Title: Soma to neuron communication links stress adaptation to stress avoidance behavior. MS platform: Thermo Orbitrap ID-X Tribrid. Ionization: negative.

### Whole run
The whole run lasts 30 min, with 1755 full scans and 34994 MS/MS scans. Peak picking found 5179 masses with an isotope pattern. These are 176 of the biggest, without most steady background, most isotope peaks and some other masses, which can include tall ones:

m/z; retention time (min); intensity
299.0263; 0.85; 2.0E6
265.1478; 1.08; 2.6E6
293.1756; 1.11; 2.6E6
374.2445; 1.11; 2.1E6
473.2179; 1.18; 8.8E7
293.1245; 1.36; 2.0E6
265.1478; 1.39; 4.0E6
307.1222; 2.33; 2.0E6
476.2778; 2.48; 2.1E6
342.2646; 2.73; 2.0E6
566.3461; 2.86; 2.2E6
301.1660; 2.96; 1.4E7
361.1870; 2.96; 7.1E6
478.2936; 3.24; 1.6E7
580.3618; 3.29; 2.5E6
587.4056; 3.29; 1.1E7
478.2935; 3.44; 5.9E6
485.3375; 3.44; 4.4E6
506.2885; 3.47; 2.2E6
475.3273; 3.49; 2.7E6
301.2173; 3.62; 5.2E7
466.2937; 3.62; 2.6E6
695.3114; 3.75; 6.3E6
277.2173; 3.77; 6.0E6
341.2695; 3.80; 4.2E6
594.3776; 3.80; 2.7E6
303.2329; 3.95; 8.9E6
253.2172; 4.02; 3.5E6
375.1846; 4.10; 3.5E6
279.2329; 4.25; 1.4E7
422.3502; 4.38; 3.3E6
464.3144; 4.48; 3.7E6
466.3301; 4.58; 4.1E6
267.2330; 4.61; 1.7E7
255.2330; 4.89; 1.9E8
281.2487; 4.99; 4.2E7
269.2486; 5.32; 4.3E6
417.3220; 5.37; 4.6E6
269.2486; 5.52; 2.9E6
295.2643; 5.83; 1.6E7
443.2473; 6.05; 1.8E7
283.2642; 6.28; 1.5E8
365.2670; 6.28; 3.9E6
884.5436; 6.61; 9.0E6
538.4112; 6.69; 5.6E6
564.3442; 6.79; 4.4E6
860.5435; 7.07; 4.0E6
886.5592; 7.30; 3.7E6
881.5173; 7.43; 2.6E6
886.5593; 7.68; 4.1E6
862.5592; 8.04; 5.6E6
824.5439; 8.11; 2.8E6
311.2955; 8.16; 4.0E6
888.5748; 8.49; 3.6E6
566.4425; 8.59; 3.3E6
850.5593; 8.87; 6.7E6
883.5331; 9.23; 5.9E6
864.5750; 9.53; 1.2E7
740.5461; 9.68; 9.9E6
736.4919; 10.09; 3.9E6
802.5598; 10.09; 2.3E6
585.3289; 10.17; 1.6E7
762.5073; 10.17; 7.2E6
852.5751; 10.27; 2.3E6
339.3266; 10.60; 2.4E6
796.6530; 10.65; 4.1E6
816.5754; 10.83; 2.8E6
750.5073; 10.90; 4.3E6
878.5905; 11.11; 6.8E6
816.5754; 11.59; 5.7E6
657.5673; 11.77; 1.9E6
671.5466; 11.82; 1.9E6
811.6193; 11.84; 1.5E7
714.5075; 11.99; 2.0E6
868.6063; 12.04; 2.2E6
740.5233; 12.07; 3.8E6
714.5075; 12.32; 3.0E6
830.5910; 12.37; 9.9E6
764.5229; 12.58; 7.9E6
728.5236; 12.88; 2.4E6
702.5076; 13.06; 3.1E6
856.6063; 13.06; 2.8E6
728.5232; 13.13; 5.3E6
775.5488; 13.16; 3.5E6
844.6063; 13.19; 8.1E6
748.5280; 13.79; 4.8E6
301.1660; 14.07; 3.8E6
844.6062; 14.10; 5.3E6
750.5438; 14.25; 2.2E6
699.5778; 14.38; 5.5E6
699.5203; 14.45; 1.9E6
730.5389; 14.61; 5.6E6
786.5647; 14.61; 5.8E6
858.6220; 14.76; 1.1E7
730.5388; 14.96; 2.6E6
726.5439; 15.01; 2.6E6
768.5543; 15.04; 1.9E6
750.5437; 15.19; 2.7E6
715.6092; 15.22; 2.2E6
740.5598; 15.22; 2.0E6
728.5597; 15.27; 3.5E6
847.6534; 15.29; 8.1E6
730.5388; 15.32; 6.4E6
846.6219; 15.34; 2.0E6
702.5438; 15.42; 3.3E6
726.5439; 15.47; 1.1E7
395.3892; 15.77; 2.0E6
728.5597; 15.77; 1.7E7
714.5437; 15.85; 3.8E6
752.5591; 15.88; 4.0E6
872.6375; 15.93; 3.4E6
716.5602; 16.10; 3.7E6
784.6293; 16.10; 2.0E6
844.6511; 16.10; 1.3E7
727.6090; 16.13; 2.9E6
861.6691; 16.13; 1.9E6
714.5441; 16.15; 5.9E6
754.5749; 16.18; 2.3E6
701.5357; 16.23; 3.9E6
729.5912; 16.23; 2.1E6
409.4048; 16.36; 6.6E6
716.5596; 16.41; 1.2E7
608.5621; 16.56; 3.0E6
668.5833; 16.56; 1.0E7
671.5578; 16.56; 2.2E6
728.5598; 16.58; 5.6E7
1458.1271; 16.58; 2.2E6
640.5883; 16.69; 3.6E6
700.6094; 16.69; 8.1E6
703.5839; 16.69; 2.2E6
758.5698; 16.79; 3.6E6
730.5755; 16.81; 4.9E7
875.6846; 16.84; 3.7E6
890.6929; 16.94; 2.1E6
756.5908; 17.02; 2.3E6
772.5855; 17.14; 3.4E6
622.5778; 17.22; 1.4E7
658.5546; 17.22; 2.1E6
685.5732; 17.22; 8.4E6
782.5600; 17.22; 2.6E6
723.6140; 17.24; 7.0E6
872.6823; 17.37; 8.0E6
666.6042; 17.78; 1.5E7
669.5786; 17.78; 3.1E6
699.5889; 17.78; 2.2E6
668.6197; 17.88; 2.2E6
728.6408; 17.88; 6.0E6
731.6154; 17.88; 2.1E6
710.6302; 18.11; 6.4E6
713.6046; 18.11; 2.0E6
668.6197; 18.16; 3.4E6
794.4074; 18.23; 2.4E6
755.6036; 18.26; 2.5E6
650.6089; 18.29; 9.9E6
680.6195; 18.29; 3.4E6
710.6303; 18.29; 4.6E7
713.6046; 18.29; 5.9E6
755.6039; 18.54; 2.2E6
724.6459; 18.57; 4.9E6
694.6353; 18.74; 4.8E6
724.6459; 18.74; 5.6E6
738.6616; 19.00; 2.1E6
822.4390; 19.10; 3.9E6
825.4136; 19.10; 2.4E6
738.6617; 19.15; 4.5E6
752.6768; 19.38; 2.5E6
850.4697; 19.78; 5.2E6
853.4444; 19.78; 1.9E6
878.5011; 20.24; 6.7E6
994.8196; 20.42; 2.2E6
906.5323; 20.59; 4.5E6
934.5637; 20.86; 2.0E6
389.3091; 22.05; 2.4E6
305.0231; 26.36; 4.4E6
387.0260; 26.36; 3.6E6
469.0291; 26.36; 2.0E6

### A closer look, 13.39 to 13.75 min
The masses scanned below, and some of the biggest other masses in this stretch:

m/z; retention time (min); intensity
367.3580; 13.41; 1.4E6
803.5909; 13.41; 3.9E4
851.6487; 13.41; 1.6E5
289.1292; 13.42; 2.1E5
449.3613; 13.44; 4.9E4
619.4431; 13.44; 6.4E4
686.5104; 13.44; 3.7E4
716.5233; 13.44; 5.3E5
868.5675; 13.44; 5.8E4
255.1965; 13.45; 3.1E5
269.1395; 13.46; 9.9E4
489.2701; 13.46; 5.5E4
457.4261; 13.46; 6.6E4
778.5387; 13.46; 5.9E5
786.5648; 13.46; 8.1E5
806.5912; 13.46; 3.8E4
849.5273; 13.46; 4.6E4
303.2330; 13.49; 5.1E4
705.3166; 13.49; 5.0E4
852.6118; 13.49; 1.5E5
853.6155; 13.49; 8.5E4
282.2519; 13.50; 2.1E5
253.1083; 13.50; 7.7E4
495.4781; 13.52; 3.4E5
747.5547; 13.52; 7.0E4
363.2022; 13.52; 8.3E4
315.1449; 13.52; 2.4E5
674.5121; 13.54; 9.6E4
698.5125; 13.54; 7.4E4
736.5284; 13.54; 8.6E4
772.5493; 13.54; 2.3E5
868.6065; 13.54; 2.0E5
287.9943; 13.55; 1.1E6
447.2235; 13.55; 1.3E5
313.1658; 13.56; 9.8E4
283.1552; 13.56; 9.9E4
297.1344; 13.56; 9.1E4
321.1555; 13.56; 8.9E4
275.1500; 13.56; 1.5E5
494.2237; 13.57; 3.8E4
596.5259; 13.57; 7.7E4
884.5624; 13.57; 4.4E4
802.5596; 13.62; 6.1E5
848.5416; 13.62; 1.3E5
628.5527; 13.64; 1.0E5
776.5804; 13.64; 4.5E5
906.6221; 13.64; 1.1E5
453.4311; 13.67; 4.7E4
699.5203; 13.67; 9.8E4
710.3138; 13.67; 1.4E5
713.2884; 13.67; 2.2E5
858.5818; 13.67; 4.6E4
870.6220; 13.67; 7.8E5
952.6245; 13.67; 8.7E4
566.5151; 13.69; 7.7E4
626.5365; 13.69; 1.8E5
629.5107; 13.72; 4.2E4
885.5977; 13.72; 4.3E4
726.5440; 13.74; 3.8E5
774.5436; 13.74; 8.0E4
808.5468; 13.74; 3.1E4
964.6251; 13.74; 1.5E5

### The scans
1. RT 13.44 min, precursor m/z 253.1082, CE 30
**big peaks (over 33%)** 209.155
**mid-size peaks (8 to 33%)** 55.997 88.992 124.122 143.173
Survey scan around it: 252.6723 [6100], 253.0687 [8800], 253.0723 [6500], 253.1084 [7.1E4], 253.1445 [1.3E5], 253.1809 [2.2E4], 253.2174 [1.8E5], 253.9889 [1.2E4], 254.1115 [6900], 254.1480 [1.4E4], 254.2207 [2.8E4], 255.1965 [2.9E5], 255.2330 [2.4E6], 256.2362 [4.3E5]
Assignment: Ion formula probably C13H17O5-. Another ion of the same compound would help confirm this. The spectrum may be mixed.

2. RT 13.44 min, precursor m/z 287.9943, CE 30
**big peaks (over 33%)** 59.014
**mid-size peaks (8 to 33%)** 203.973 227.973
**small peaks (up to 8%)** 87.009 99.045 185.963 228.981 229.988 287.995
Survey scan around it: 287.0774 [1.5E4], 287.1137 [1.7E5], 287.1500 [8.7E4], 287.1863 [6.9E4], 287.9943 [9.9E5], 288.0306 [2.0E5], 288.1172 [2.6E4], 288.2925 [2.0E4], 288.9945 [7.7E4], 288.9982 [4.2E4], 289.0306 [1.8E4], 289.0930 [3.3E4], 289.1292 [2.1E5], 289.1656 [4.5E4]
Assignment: Losses from the precursor: C2H4O2 to 227.973. Tentative formulas, best first: C8H8N3O5P2- 0.54. Top candidate: [M-H]- of C8H9N3O5P2. Under C8H8N3O5P2-: fragment formulas: 227.973 C6H4N3O3P2-, 203.973 C4H4N3O3P2-, 59.014 C2H3O2-.

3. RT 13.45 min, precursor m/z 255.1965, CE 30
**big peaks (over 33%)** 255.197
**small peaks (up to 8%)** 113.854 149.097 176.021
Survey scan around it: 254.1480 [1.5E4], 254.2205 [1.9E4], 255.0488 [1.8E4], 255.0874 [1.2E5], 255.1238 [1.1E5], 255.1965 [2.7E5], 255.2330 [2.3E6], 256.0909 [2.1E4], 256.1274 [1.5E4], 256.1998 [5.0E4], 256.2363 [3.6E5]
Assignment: Ion formula probably C15H27O3-. A better scan would help confirm this. The spectrum may be mixed.

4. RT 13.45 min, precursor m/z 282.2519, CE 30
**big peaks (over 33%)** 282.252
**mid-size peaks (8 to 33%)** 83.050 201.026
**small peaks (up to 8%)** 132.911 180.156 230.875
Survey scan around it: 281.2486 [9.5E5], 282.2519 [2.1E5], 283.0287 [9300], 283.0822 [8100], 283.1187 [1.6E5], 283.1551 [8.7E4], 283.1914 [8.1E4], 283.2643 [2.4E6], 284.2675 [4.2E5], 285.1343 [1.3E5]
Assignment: Ion formula probably C18H33O2-. The selected precursor is its M+1 isotope peak.

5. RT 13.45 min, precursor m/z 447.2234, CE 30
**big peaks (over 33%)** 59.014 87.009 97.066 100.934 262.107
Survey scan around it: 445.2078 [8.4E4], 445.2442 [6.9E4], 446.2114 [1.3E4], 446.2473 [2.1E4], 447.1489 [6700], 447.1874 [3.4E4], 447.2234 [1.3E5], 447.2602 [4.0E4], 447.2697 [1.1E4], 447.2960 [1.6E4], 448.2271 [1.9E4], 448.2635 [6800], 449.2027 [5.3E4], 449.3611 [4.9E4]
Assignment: Ion formula probably C21H35O10-. Confidence 0.89.
Fragment ions:
  59.014 C2H3O2-
  87.009 C3H3O3-
  97.066 C6H9O-

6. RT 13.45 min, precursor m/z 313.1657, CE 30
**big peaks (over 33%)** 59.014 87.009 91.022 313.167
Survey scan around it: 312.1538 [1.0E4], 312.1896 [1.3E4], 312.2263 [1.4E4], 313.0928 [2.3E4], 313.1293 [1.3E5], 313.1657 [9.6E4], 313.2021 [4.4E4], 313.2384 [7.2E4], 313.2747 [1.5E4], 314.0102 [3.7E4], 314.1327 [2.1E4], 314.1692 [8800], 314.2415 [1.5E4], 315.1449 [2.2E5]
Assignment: Ion formula probably C16H25O6-. A better scan would help confirm this. Confidence 0.87. The spectrum may be mixed.
Fragment ions:
  59.014 C2H3O2-
  87.009 C3H3O3-
  313.167 C16H25O6- (precursor)

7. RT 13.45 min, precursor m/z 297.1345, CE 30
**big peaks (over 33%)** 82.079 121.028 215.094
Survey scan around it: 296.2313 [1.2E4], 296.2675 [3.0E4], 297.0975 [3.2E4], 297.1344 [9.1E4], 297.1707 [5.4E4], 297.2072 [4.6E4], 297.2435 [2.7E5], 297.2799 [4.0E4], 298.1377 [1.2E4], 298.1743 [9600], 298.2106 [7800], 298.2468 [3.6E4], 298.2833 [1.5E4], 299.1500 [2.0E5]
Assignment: Ion formula probably C15H21O6-. A better scan would help confirm this. The spectrum may be mixed.

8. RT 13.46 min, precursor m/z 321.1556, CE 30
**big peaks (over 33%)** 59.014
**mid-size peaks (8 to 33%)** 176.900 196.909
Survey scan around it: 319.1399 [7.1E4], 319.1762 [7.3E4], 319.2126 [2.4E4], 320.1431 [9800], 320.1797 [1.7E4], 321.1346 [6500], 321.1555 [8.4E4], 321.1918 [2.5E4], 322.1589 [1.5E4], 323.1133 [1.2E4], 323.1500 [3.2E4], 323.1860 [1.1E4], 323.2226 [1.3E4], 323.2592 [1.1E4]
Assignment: Ion formula C14H25O8-; adduct and structure open. A better scan would help confirm this. Confidence 0.93.
Fragment ions:
  59.014 C2H3O2-

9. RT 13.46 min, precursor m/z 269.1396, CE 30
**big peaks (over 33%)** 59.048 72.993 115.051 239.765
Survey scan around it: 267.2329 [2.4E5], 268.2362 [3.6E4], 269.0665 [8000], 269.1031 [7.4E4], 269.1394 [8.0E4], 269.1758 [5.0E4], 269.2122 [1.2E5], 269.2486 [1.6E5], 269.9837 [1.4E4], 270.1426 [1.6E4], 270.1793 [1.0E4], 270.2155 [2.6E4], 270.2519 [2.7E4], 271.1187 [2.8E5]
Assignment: Ion formula probably C14H21O5-. A better scan would help confirm this. The spectrum may be mixed.

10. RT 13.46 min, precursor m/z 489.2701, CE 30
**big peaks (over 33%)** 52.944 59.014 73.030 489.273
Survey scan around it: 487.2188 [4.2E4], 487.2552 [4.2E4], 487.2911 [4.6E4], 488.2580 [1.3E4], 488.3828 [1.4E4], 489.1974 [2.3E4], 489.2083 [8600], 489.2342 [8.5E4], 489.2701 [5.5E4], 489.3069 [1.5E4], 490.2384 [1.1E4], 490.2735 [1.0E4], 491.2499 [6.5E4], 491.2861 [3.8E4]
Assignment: Ion formula probably C24H41O10-. Another ion of the same compound would help confirm this. Confidence 0.63. The spectrum may be mixed.
Fragment ions:
  59.014 C2H3O2-
  73.030 C3H5O2-
  489.273 C24H41O10- (precursor)

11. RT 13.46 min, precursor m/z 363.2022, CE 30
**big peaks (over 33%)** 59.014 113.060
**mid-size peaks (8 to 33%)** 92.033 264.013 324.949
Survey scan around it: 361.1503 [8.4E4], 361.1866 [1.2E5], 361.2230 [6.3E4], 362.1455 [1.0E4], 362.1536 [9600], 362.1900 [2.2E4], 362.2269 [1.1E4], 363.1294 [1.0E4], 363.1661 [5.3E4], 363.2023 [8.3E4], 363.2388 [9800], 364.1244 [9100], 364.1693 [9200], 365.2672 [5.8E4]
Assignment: Ion formula probably C17H31O8-. Confidence 0.87.
Fragment ions:
  59.014 C2H3O2-
  113.060 C6H9O2-

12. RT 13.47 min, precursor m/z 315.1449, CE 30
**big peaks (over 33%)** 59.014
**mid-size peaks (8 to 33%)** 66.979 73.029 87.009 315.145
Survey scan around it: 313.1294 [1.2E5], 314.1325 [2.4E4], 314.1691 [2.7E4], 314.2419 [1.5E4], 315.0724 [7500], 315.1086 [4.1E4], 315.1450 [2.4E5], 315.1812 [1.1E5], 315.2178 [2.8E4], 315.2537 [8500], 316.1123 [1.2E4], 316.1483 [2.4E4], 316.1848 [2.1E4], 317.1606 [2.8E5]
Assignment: Ion formula probably C15H23O7-. Confidence 0.54.
Fragment ions:
  59.014 C2H3O2-
  73.029 C3H5O2-
  87.009 C3H3O3-
  315.145 C15H23O7- (precursor)

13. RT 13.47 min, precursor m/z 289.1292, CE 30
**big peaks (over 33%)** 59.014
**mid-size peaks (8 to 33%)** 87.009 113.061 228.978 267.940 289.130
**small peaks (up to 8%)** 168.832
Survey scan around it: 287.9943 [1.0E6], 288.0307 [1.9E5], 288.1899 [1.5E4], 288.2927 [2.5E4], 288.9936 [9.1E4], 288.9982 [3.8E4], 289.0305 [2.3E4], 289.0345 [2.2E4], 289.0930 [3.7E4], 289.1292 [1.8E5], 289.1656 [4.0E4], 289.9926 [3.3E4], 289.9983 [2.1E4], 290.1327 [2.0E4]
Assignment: Ion formula probably C13H21O7-. Confidence 0.80. The spectrum may be mixed.
Fragment ions:
  59.014 C2H3O2-
  87.009 C3H3O3-
  113.061 C6H9O2-
  289.130 C13H21O7- (precursor)

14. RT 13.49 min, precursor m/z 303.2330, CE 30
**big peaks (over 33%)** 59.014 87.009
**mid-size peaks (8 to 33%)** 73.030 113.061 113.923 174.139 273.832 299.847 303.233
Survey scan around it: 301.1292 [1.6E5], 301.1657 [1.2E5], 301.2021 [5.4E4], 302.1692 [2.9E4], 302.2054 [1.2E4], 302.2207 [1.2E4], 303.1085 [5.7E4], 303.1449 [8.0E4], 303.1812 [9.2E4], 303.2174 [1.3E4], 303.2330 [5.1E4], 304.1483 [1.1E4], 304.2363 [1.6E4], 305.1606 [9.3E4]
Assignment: Ion formula C20H31O2-; adduct and structure open. May be an in-source fragment. Confidence 0.93.
Fragment ions:
  59.014 C2H3O2-
  73.030 C3H5O2-
  113.061 C6H9O2-
  303.233 C20H31O2- (precursor)

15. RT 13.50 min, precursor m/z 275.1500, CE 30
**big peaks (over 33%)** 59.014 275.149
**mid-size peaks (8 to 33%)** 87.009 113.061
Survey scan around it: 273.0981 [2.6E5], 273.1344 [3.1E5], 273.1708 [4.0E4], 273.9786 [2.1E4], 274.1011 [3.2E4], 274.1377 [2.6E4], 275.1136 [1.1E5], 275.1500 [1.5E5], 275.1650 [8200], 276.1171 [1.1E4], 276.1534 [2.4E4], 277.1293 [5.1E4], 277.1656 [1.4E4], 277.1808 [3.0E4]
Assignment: Likely formula C13H24O6 ([M-H]-, ion C13H23O6-). Confidence 0.75.
Fragment ions:
  59.014 C2H3O2-
  87.009 C3H3O3-
  113.061 C6H9O2-
  275.149 C13H23O6- (precursor)

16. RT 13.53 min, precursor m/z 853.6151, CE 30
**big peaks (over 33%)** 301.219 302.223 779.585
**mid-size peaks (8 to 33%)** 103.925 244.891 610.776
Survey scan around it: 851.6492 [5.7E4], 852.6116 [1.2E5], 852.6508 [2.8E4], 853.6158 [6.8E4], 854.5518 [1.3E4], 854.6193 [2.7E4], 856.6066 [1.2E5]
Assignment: Ion formula C48H87NO9P-; adduct and structure open. The selected precursor is its M+1 isotope peak.

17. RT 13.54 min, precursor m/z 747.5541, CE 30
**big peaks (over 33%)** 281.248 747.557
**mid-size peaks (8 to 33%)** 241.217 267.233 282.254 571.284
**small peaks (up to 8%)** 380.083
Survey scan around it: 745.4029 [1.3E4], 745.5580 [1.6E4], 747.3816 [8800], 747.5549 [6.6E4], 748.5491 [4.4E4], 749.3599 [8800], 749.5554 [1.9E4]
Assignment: Unassigned.

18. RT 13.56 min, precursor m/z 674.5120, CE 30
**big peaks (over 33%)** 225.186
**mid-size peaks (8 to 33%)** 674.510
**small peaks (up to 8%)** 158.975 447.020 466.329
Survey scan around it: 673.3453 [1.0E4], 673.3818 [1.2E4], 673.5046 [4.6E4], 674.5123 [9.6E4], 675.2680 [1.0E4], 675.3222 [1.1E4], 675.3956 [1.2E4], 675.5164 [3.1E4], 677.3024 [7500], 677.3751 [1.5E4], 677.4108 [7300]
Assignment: Probably PC O-29:1, C37H74NO7P, as [M-H]-. Confidence 0.72.
Fragment ions:
  225.186 C14H25O2-
  466.329 C23H49NO6P-
  674.510 C37H73NO7P- (precursor)

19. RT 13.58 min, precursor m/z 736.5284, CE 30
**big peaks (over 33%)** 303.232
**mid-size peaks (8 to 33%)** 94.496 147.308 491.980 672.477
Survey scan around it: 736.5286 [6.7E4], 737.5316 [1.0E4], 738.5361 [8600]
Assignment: Ion formula probably C42H75NO7P-.

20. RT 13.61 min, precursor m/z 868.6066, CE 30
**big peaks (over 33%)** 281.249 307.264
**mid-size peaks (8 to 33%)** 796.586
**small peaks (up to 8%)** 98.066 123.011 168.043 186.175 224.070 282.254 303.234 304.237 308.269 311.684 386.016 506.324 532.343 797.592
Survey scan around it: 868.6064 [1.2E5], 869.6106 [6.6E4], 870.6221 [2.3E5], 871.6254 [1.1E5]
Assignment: Ion formula probably C48H87NO10P-. Confidence 0.90. Likely class: Glycerophospholipids.
Fragment ions:
  281.249 C18H33O2-
  307.264 C20H35O2-
  796.586 C45H83NO8P- (loss of C3H4O2)

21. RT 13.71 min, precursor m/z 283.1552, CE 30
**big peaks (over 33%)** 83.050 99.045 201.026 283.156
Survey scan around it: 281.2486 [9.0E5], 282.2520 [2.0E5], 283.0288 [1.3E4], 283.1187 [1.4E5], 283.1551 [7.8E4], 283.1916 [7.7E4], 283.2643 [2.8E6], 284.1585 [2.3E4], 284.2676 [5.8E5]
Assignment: Ion formula C15H23O5-; adduct and structure open. A better scan would help confirm this. Confidence 0.97. The spectrum may be mixed.
Fragment ions:
  83.050 C5H7O-
  99.045 C5H7O2-
  283.156 C15H23O5- (precursor)

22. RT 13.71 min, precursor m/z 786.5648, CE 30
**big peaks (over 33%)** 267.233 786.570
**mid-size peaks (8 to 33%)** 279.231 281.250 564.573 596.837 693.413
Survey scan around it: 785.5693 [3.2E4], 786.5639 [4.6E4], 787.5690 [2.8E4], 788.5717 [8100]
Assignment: Ion formula probably C43H81NO9P-. Confidence 0.52.
Fragment ions:
  267.233 C17H31O2-
  281.250 C18H33O2-
  564.573 C37H74NO2-
  786.570 C43H81NO9P- (precursor)

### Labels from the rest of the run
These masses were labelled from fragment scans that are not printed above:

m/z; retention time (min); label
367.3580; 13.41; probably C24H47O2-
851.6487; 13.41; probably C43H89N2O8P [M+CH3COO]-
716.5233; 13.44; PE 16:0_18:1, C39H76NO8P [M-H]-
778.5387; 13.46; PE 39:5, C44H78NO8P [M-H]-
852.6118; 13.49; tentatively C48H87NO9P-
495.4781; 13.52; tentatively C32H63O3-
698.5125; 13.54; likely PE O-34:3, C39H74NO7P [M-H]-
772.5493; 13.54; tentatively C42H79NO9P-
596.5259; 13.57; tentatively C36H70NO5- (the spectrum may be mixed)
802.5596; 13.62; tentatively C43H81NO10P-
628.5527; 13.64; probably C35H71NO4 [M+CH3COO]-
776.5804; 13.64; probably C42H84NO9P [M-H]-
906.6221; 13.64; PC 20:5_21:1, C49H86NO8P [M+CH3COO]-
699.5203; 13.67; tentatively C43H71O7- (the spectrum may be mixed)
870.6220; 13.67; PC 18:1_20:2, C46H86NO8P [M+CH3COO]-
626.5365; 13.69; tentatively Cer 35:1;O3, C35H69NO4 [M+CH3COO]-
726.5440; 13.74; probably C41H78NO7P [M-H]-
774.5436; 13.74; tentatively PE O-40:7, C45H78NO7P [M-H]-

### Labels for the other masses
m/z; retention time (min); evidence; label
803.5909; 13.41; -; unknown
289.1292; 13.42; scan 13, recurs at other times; tentatively C13H21O7- (the spectrum may be mixed) (perhaps background, or a peak's tail)
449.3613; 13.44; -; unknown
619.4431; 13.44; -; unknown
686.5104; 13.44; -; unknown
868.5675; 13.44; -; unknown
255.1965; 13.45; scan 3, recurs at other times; tentatively C15H27O3- (the spectrum may be mixed) (perhaps background, or a peak's tail)
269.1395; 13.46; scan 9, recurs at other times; tentatively C14H21O5- (the spectrum may be mixed) (perhaps background, or a peak's tail)
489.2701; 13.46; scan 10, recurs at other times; tentatively C24H41O10- (the spectrum may be mixed) (perhaps background, or a peak's tail)
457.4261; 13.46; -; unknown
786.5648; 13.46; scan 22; tentatively C43H81NO9P-
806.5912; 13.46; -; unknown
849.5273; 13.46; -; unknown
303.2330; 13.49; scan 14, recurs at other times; probably C20H31O2- (perhaps background, or a peak's tail)
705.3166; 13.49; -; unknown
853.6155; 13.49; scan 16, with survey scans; probably an isotope peak of 852.6118
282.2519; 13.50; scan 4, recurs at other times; perhaps an isotope peak of C18H33O2- (perhaps background, or a peak's tail)
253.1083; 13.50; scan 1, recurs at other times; tentatively C13H17O5- (the spectrum may be mixed) (perhaps background, or a peak's tail)
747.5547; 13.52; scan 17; unknown
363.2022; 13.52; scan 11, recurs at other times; tentatively C17H31O8- (perhaps background, or a peak's tail)
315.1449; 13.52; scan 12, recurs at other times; tentatively C15H23O7- (perhaps background, or a peak's tail)
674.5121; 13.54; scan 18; likely PC O-29:1, C37H74NO7P [M-H]-
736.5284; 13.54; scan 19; tentatively C42H75NO7P-
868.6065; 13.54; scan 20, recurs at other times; tentatively C48H87NO10P- (perhaps background, or a peak's tail)
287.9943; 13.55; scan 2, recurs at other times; unknown (perhaps background, or a peak's tail)
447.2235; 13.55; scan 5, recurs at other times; tentatively C21H35O10- (perhaps background, or a peak's tail)
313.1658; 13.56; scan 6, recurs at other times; tentatively C16H25O6- (the spectrum may be mixed) (perhaps background, or a peak's tail)
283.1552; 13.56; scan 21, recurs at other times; probably C15H23O5- (the spectrum may be mixed) (perhaps background, or a peak's tail)
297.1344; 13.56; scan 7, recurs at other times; tentatively C15H21O6- (the spectrum may be mixed) (perhaps background, or a peak's tail)
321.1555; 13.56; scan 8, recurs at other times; probably C14H25O8- (perhaps background, or a peak's tail)
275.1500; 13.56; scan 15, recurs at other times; probably C13H24O6 [M-H]- (perhaps background, or a peak's tail)
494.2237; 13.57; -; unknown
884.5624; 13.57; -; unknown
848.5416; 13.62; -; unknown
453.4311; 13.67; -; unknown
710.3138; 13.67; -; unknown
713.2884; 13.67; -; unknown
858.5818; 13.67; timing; probably [M-H+CH3COONa]- of the molecule that gives 776.5804 (C42H84NO9P)
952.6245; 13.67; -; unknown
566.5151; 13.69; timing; probably [M-H]- of the molecule that gives 626.5365 (tentatively Cer 35:1;O3)
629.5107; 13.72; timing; probably [M+NO3]- of the molecule that gives 626.5365 (tentatively Cer 35:1;O3)
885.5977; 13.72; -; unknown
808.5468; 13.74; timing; probably [M-H+CH3COONa]- of the molecule that gives 726.5440 (C41H78NO7P)
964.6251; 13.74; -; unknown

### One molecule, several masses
- At 13.64 min, 2 masses probably come from one molecule, C42H84NO9P: 776.5804 [M-H]- and 858.5818 [M-H+CH3COONa]-.
- At 13.69 min, 3 masses probably come from one molecule, tentatively Cer 35:1;O3 (C35H69NO4): 626.5365 [M+CH3COO]-, 566.5151 [M-H]- and 629.5107 [M+NO3]-.
- At 13.74 min, 2 masses probably come from one molecule, C41H78NO7P: 726.5440 [M-H]- and 808.5468 [M-H+CH3COONa]-.